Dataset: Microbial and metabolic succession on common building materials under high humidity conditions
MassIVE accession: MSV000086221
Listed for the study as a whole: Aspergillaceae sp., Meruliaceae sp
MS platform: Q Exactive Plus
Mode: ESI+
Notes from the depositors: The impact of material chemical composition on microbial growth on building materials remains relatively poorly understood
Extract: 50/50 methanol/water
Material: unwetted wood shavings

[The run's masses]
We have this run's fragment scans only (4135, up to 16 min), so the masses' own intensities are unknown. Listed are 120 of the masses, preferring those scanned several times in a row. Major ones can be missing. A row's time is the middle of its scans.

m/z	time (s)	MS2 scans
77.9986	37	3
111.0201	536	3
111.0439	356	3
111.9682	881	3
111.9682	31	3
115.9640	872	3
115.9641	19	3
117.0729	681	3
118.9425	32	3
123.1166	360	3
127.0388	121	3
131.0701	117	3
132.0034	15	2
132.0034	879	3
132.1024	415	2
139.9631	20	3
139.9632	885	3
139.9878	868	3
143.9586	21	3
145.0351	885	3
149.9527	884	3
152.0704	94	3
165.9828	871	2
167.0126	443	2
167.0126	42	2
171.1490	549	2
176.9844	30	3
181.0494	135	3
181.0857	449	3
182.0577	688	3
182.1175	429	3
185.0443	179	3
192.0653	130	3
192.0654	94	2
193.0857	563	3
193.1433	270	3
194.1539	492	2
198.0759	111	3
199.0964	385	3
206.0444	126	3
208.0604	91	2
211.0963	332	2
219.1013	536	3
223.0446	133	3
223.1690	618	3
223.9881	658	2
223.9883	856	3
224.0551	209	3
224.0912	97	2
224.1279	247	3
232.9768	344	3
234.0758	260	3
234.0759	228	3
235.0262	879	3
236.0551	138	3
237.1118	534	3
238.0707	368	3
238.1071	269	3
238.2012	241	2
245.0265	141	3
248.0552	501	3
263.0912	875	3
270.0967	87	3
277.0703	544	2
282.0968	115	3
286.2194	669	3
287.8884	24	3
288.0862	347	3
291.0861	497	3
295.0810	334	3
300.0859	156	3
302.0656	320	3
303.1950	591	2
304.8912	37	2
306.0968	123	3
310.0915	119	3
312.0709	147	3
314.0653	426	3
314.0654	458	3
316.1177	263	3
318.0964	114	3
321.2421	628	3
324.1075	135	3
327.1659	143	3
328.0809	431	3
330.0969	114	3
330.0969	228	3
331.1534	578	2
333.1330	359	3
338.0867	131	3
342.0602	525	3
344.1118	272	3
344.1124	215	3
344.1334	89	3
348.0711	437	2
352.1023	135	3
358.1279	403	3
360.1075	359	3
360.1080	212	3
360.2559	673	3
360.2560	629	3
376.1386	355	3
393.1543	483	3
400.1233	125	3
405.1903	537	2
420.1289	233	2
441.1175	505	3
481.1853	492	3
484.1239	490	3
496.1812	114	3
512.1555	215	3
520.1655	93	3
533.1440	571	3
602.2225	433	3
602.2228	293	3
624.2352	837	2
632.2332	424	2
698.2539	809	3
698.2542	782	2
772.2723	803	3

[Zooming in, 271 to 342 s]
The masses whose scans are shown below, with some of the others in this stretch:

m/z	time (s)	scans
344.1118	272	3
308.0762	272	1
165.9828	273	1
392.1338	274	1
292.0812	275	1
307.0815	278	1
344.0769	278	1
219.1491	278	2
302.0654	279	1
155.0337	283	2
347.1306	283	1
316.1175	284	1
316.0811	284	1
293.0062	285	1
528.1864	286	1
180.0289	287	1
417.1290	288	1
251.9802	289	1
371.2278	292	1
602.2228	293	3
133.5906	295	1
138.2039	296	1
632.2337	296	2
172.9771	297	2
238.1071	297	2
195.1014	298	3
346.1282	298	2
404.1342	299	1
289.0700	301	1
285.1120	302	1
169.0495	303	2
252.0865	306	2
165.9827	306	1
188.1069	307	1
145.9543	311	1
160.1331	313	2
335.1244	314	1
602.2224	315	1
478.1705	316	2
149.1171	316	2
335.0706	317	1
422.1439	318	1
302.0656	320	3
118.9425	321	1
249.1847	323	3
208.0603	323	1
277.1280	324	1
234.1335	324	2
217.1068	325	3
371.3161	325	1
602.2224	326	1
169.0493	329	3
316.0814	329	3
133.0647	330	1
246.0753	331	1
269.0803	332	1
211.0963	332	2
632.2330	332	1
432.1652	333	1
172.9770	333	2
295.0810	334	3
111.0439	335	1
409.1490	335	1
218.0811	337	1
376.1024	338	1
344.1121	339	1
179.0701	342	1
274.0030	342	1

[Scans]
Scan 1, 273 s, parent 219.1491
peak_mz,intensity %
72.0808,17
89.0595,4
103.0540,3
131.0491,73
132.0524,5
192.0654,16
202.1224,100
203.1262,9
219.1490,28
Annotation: Tentatively Cinnamoyl putrescin, NCCCCNC(=O)C=Cc1ccccc1 (C13H18N2O, [M+H]+). Confidence 0.66.
Structure candidates for C13H18N2O [M+H]+, most likely first:
Cinnamoyl putrescin, NCCCCNC(=O)C=Cc1ccccc1: 66%
other: 34%
Peaks:
72.0808 C4H10N+ (loss of C9H9NO)
131.0491 C9H7O+ (loss of C4H12N2)
202.1224 C13H16NO+ (loss of NH3)
219.1490 C13H19N2O+ precursor

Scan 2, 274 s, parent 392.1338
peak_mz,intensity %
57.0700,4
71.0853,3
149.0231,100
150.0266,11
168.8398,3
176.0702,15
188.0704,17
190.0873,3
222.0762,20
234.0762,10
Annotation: The ion is best explained as C19H22NO8+.
Peaks:
149.0231 C8H5O3+
176.0702 C10H10NO2+
188.0704 C11H10NO2+
222.0762 C11H12NO4+ (loss of C8H10O4)
234.0762 C12H12NO4+ (loss of C7H10O4)

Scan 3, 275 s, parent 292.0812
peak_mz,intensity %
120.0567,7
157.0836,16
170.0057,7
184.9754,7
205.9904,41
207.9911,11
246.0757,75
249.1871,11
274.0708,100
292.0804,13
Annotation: Tentative composition C14H14NO6+. Confidence 0.61.
Peaks:
246.0757 C13H12NO4+ (loss of CH2O2)
274.0708 C14H12NO5+ (loss of H2O)
292.0804 C14H14NO6+ precursor

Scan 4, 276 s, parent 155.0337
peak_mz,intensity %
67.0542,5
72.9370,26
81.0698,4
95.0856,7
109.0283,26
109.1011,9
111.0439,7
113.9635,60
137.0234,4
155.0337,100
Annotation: Ion formula C7H7O4+; adduct and structure open.

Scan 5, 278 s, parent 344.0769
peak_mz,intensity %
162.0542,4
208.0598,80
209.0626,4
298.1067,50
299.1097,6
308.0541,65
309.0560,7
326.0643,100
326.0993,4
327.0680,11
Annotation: C17H14NO7+; most likely C17H13NO7 as [M+H]+. No structure assigned. Confidence 0.88.
Peaks:
162.0542 C9H8NO2+ (loss of C8H6O5)
208.0598 C10H10NO4+ (loss of C7H4O3)
308.0541 C17H10NO5+ (loss of 2 H2O)
326.0643 C17H12NO6+ (loss of H2O)

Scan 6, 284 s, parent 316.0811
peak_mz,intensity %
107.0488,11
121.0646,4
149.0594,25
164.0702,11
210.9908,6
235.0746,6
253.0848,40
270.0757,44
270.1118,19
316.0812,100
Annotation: Tentative composition C16H14NO6+. Confidence 0.81.
Peaks:
107.0488 C7H7O+
121.0646 C8H9O+ (loss of C8H5NO5)
149.0594 C9H9O2+ (loss of C7H5NO4)
164.0702 C9H10NO2+ (loss of C7H4O4)
270.0757 C15H12NO4+ (loss of CH2O2)
316.0812 C16H14NO6+ precursor

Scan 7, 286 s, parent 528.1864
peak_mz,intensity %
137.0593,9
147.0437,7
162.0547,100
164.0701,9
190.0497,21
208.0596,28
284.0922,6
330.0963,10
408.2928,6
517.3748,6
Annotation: Ranked ion formulas (unconfirmed): C27H30NO10+ 0.83. If C27H30NO10+: fragment formulas: 330.0963 C17H16NO6+, 284.0922 C16H14NO4+, 208.0596 C10H10NO4+, 190.0497 C10H8NO3+, 164.0701 C9H10NO2+, 162.0547 C9H8NO2+, 147.0437 C9H7O2+, 137.0593 C8H9O2+. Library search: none.

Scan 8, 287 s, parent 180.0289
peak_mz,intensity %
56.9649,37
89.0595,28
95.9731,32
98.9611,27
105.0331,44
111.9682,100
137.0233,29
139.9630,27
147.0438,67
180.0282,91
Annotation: Losses from the precursor: HNCO to 137.0233. No confident formula. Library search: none.

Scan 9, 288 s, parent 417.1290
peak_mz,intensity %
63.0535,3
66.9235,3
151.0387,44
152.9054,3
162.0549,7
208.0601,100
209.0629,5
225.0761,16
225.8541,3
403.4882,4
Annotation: C20H21N2O8+; most likely C20H20N2O8 as [M+H]+. No structure assigned. Confidence 0.70.
Peaks:
151.0387 C8H7O3+
162.0549 C9H8NO2+
208.0601 C10H10NO4+
225.0761 C11H13O5+ (loss of C9H8N2O3)

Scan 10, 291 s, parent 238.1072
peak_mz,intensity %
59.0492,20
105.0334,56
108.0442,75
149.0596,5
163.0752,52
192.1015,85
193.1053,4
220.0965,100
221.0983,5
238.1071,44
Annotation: C12H16NO4+; most likely C12H15NO4 as [M+H]+. No structure assigned. Confidence 0.97.
Structure candidates for C12H15NO4 [M+H]+, most likely first:
CC1OC(=O)Cn2c(C=O)ccc2C(O)C1C: 17%
CC1OC(=O)C(n2c(C=O)ccc2CO)C1C: 9%
other: 74%
Peaks:
59.0492 C3H7O+ (loss of C9H9NO3)
105.0334 C7H5O+ (loss of C5H11NO3)
108.0442 C6H6NO+ (loss of C6H10O3)
149.0596 C9H9O2+ (loss of C3H7NO2)
163.0752 C10H11O2+ (loss of C2H5NO2)
192.1015 C11H14NO2+ (loss of CH2O2)
220.0965 C12H14NO3+ (loss of H2O)
238.1071 C12H16NO4+ precursor

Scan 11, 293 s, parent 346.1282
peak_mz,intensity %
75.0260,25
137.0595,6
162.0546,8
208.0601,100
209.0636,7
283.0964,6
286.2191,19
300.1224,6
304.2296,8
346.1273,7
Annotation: Tentatively COc1ccc(CC2NC(C(=O)O)Cc3cc(O)c(O)cc32)cc1O or a related isomer (C18H19NO6, [M+H]+). Confidence 0.50. Class: Isoquinolines and derivatives.
Structure candidates for C18H19NO6 [M+H]+, most likely first:
COc1ccc(CC2NC(C(=O)O)Cc3cc(O)c(O)cc32)cc1O: 22%
COc1cc(CC2NC(C(=O)O)Cc3cc(O)c(O)cc32)ccc1O: 9%
COc1ccc(CC2(C(=O)O)NCCc3cc(O)c(O)cc32)cc1O: 4%
other: 65%
Peaks:
137.0595 C8H9O2+
162.0546 C9H8NO2+ (loss of C9H12O4)
208.0601 C10H10NO4+ (loss of C8H10O2)
283.0964 C17H15O4+ (loss of CH5NO2)
300.1224 C17H18NO4+ (loss of CH2O2)
346.1273 C18H20NO6+ precursor

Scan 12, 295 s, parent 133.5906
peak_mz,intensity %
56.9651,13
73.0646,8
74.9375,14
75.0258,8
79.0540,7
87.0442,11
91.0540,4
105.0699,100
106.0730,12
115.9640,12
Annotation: No confident formula. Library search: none.

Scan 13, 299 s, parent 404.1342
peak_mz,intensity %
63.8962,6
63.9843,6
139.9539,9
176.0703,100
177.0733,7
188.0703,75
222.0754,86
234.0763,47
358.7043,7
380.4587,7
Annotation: Tentative composition C20H22NO8+. Another ion of the same compound would help confirm this. Confidence 0.72.
Peaks:
176.0703 C10H10NO2+
188.0703 C11H10NO2+
222.0754 C11H12NO4+ (loss of C9H10O4)
234.0763 C12H12NO4+ (loss of C8H10O4)

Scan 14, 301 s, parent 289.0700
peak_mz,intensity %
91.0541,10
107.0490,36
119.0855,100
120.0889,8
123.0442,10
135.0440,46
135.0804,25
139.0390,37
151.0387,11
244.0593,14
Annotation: C15H13O6+; most likely C15H12O6 as [M+H]+. No structure assigned.

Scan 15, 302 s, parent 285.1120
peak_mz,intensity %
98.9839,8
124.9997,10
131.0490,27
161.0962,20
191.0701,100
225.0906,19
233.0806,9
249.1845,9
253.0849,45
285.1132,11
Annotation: Ion formula C17H17O4+; adduct and structure open. Confidence 1.00.
Peaks:
131.0490 C9H7O+ (loss of C8H10O3)
161.0962 C11H13O+ (loss of C6H4O3)
191.0701 C11H11O3+ (loss of C6H6O)
225.0906 C15H13O2+ (loss of C2H4O2)
233.0806 C13H13O4+ (loss of C4H4)
253.0849 C16H13O3+ (loss of CH4O)
285.1132 C17H17O4+ precursor

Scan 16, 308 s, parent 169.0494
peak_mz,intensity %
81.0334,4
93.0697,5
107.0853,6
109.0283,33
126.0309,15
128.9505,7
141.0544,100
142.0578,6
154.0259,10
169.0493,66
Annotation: C8H9O4+; most likely C8H8O4 as [M+H]+. No structure assigned. Confidence 0.82.
Peaks:
81.0334 C5H5O+ (loss of C3H4O3)
109.0283 C6H5O2+ (loss of C2H4O2)
126.0309 C6H6O3+•
141.0544 C7H9O3+ (loss of CO)
154.0259 C7H6O4+•
169.0493 C8H9O4+ precursor

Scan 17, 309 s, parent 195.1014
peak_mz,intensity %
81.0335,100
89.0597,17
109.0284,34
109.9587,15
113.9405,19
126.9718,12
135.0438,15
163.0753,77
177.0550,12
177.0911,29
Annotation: C11H15O3+; most likely C11H14O3 as [M+H]+. No structure assigned. Confidence 0.91.
Peaks:
81.0335 C5H5O+ (loss of C6H10O2)
109.0284 C6H5O2+ (loss of C5H10O)
135.0438 C8H7O2+ (loss of C3H8O)
163.0753 C10H11O2+ (loss of CH4O)
177.0911 C11H13O2+ (loss of H2O)

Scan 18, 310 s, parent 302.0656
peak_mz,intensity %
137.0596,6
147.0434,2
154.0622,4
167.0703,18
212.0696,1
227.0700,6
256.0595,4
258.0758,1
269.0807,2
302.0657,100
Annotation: Tentative composition C15H12NO6+.

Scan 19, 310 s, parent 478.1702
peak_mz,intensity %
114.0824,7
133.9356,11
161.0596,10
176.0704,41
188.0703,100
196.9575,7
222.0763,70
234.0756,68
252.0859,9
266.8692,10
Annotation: Formula only (level 4): ion C23H28NO10+; adduct uncertain.
Peaks:
161.0596 C10H9O2+
176.0704 C10H10NO2+
188.0703 C11H10NO2+
222.0763 C11H12NO4+
234.0756 C12H12NO4+
252.0859 C12H14NO5+

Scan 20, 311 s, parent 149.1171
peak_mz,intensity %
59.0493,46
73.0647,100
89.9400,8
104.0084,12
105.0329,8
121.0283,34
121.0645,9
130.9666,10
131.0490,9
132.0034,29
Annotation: C7H17O3+; most likely C7H16O3 as [M+H]+. No structure assigned. Confidence 0.98. Class: Organooxygen compounds.
Peaks:
59.0493 C3H7O+ (loss of C4H10O2)
73.0647 C4H9O+ (loss of C3H8O2)

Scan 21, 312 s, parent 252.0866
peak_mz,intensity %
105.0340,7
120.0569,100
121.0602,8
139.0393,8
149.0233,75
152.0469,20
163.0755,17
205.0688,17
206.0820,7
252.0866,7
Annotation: Tentative composition C12H14NO5+. Confidence 0.83.
Peaks:
105.0340 C7H5O+ (loss of C5H9NO4)
120.0569 C8H8O+•
139.0393 C7H7O3+ (loss of C5H7NO2)
149.0233 C8H5O3+ (loss of C4H9NO2)
152.0469 C8H8O3+•
163.0755 C10H11O2+ (loss of C2H3NO3)
252.0866 C12H14NO5+ precursor

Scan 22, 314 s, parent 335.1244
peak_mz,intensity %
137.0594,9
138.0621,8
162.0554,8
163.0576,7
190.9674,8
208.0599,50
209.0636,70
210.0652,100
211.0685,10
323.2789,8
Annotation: Ion formula C19H20NaO4+; adduct and structure open. Another ion of the same compound would help confirm this. Much of the strong signal is not assigned to this ion.

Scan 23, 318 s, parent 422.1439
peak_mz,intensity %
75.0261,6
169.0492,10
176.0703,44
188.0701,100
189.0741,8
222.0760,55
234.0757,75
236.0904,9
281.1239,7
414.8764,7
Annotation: Precursor ion composition C20H24NO9+; no structure assigned.
Peaks:
169.0492 C8H9O4+
176.0703 C10H10NO2+
188.0701 C11H10NO2+
222.0760 C11H12NO4+
234.0757 C12H12NO4+ (loss of C8H12O5)
236.0904 C12H14NO4+ (loss of C8H10O5)

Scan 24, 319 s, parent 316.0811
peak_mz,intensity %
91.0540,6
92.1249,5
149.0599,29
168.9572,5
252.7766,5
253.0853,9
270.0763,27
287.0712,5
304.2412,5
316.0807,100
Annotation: Tentative composition C16H14NO6+. Confidence 0.83.
Peaks:
91.0540 C7H7+
149.0599 C9H9O2+ (loss of C7H5NO4)
270.0763 C15H12NO4+ (loss of CH2O2)
316.0807 C16H14NO6+ precursor

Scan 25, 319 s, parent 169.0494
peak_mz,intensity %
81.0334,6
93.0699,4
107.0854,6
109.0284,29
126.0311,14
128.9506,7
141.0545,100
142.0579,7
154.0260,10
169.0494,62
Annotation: Ion formula C8H9O4+; adduct and structure open. Confidence 1.00.
Peaks:
81.0334 C5H5O+ (loss of C3H4O3)
109.0284 C6H5O2+ (loss of C2H4O2)
126.0311 C6H6O3+•
141.0545 C7H9O3+ (loss of CO)
169.0494 C8H9O4+ precursor

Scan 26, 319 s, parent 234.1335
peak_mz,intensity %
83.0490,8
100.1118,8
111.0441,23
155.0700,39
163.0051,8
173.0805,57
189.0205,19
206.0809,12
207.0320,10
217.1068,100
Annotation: Ion formula C10H20NO5+; adduct and structure open. Confidence 1.00.
Peaks:
83.0490 C5H7O+ (loss of C5H13NO4)
111.0441 C6H7O2+
155.0700 C8H11O3+
173.0805 C8H13O4+ (loss of C2H7NO)
217.1068 C10H17O5+ (loss of NH3)

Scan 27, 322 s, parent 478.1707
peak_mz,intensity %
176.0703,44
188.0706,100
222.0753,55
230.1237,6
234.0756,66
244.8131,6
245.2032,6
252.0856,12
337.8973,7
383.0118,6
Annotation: Ranked ion formulas (unconfirmed): C23H28NO10+ 0.90. If C23H28NO10+: fragment formulas: 252.0856 C12H14NO5+, 234.0756 C12H12NO4+, 222.0753 C11H12NO4+, 188.0706 C11H10NO2+, 176.0703 C10H10NO2+. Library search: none.

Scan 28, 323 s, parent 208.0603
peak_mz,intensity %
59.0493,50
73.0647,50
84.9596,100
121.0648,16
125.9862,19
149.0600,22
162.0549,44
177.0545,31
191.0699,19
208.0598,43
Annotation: Tentative composition C10H10NO4+. Another ion of the same compound would help confirm this.

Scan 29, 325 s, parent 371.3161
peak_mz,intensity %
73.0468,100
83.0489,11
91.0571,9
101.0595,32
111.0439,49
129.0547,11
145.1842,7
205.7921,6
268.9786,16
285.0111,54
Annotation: Reads as siloxane background ion. Confidence 0.95.

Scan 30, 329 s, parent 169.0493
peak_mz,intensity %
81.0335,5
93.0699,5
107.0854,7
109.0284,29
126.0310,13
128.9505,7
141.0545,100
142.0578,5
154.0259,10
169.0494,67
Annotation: C8H9O4+; most likely C8H8O4 as [M+H]+. No structure assigned. Confidence 0.82.
Peaks:
81.0335 C5H5O+ (loss of C3H4O3)
109.0284 C6H5O2+ (loss of C2H4O2)
126.0310 C6H6O3+•
141.0545 C7H9O3+ (loss of CO)
169.0494 C8H9O4+ precursor

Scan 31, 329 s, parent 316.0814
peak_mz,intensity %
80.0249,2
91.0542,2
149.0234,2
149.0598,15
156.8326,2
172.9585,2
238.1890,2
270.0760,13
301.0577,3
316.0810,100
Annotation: C16H14NO6+; most likely C16H13NO6 as [M+H]+. No structure assigned. Confidence 0.71.
Peaks:
80.0249 C5H4O+•
91.0542 C7H7+
149.0234 C8H5O3+ (loss of C8H9NO3)
149.0598 C9H9O2+ (loss of C7H5NO4)
270.0760 C15H12NO4+ (loss of CH2O2)
301.0577 C15H11NO6+•
316.0810 C16H14NO6+ precursor

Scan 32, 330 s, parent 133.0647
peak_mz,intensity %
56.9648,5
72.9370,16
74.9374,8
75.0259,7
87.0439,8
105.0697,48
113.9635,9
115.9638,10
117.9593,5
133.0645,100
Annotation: Ion formula C9H9O+; adduct and structure open.

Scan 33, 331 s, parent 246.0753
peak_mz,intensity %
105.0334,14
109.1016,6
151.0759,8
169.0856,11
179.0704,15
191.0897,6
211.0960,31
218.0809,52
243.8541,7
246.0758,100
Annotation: Losses from the precursor: CO to 218.0809. Small ions: 151.0759 C9H11O2+. No confident formula. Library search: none.

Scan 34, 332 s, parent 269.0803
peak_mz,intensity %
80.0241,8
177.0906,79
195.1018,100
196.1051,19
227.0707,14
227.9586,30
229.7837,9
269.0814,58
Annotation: Losses from the precursor: C2H2O to 227.0707. Small ions: 80.0241 C3H2N3+. No confident formula. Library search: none.

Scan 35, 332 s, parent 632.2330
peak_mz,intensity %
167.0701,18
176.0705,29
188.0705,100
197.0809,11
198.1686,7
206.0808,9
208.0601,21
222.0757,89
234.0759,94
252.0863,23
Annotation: Ranked ion formulas (unconfirmed): C31H38NO13+ 0.70. If C31H38NO13+: fragment formulas: 252.0863 C12H14NO5+, 234.0759 C12H12NO4+, 222.0757 C11H12NO4+, 208.0601 C10H10NO4+, 206.0808 C11H12NO3+, 197.0809 C10H13O4+, 188.0705 C11H10NO2+, 176.0705 C10H10NO2+, 167.0701 C9H11O3+. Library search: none.

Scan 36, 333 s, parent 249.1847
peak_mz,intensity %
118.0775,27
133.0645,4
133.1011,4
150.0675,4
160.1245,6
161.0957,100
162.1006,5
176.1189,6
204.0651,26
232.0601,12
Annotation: C16H25O2+; most likely C16H24O2 as [M+H]+. No structure assigned. Confidence 0.90. Class: Organooxygen compounds.
Peaks:
118.0775 C9H10+•
161.0957 C11H13O+ (loss of C5H12O)

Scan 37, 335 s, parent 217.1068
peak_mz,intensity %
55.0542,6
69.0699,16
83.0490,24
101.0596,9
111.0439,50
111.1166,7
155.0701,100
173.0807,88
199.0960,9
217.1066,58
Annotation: Ion formula C10H17O5+; adduct and structure open. Confidence 0.99.
Peaks:
55.0542 C4H7+ (loss of C6H10O5)
69.0699 C5H9+ (loss of C5H8O5)
83.0490 C5H7O+ (loss of C5H10O4)
101.0596 C5H9O2+ (loss of C5H8O3)
111.0439 C6H7O2+ (loss of C4H10O3)
111.1166 C8H15+ (loss of C2H2O5)
155.0701 C8H11O3+ (loss of C2H6O2)
173.0807 C8H13O4+ (loss of C2H4O)
199.0960 C10H15O4+ (loss of H2O)
217.1066 C10H17O5+ precursor

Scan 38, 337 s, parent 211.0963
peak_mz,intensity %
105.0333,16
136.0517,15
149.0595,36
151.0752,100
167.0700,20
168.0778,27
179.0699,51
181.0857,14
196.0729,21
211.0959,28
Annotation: Ion formula C11H15O4+; adduct and structure open. Confidence 1.00.
Peaks:
105.0333 C7H5O+ (loss of C4H10O3)
136.0517 C8H8O2+•
149.0595 C9H9O2+ (loss of C2H6O2)
151.0752 C9H11O2+ (loss of C2H4O2)
167.0700 C9H11O3+ (loss of C2H4O)
168.0778 C9H12O3+•
179.0699 C10H11O3+ (loss of CH4O)
181.0857 C10H13O3+ (loss of CH2O)
196.0729 C10H12O4+•
211.0959 C11H15O4+ precursor

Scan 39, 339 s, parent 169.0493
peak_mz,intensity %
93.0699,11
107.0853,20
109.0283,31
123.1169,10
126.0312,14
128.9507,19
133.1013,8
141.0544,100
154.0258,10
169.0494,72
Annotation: C8H9O4+; most likely C8H8O4 as [M+H]+. No structure assigned. Confidence 0.99.
Structure candidates for C8H8O4 [M+H]+, most likely first:
2,6-Dimethoxyquinone, COC1=CC(=O)C=C(OC)C1=O: 16%
2,5-Dimethoxy-1,4-benzoquinone, COC1=CC(=O)C(OC)=CC1=O: 10%
4,5-dimethoxycyclohexa-3,5-diene-1,2-dione, COC1=CC(=O)C(=O)C=C1OC: 4%
3,5-dimethoxycyclohexa-3,5-diene-1,2-dione, COC1=CC(=O)C(=O)C(OC)=C1: 4%
other: 66%
Peaks:
109.0283 C6H5O2+ (loss of C2H4O2)
126.0312 C6H6O3+•
141.0544 C7H9O3+ (loss of CO)
169.0494 C8H9O4+ precursor

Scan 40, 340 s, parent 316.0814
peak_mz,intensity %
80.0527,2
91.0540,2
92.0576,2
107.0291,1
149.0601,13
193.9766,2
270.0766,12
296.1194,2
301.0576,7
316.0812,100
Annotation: C16H14NO6+; most likely C16H13NO6 as [M+H]+. No structure assigned. Confidence 0.70.
Peaks:
91.0540 C7H7+
149.0601 C9H9O2+ (loss of C7H5NO4)
270.0766 C15H12NO4+ (loss of CH2O2)
301.0576 C15H11NO6+•
316.0812 C16H14NO6+ precursor

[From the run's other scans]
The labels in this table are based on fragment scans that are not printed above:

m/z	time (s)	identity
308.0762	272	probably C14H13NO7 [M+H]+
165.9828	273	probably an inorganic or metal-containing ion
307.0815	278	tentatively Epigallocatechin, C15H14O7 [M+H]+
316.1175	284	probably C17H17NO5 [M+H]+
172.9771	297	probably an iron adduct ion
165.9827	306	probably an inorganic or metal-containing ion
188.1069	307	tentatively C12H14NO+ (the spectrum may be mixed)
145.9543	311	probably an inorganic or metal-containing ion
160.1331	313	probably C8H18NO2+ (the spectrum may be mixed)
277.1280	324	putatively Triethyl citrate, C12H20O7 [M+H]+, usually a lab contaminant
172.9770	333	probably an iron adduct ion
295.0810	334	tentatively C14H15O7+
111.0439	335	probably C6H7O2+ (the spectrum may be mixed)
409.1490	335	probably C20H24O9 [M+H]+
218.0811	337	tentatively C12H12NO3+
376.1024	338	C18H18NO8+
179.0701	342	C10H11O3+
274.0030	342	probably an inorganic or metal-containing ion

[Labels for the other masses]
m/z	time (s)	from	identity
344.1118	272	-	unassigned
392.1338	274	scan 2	C19H22NO8+
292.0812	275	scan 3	tentatively C14H14NO6+
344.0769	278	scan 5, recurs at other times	probably C17H13NO7 [M+H]+ (perhaps background, or a peak's tail)
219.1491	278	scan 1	tentatively Cinnamoyl putrescin, C13H18N2O [M+H]+
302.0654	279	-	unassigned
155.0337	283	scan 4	probably C7H7O4+
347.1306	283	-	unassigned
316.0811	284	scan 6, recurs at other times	tentatively C16H14NO6+ (perhaps background, or a peak's tail)
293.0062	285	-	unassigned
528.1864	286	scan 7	unassigned
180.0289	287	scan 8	unassigned
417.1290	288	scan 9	probably C20H20N2O8 [M+H]+
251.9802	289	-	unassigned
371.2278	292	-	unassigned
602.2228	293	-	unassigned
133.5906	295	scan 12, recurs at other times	unassigned (perhaps background, or a peak's tail)
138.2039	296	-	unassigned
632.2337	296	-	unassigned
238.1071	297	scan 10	probably C12H15NO4 [M+H]+
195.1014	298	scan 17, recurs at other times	probably C11H14O3 [M+H]+ (perhaps background, or a peak's tail)
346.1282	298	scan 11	tentatively COc1ccc(CC2NC(C(=O)O)Cc3cc(O)c(O)cc32)cc1O or an isomer, C18H19NO6 [M+H]+
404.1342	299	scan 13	tentatively C20H22NO8+
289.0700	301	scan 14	probably C15H12O6 [M+H]+
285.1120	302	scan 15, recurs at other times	C17H17O4+ (perhaps background, or a peak's tail)
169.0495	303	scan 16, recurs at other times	probably C8H8O4 [M+H]+ (perhaps background, or a peak's tail)
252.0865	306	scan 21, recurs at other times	tentatively C12H14NO5+ (perhaps background, or a peak's tail)
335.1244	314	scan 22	probably C19H20NaO4+ (the spectrum may be mixed)
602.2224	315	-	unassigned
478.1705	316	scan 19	C23H28NO10+
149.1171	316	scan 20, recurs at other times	probably C7H16O3 [M+H]+ (perhaps background, or a peak's tail)
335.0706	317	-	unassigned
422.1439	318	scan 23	C20H24NO9+
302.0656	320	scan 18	tentatively C15H12NO6+
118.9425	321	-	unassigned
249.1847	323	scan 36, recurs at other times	probably C16H24O2 [M+H]+ (perhaps background, or a peak's tail)
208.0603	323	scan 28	tentatively C10H10NO4+
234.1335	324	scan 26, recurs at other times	C10H20NO5+ (perhaps background, or a peak's tail)
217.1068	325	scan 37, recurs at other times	C10H17O5+ (perhaps background, or a peak's tail)
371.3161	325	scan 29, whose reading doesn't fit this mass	unassigned
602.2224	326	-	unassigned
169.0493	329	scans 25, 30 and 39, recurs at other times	probably C8H8O4 [M+H]+ (perhaps background, or a peak's tail)
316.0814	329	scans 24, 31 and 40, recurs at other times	probably C16H13NO6 [M+H]+ (perhaps background, or a peak's tail)
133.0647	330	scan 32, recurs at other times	probably C9H9O+ (perhaps background, or a peak's tail)
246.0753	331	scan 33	unassigned
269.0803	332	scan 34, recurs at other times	unassigned (perhaps background, or a peak's tail)
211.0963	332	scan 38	C11H15O4+
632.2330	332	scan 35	unassigned
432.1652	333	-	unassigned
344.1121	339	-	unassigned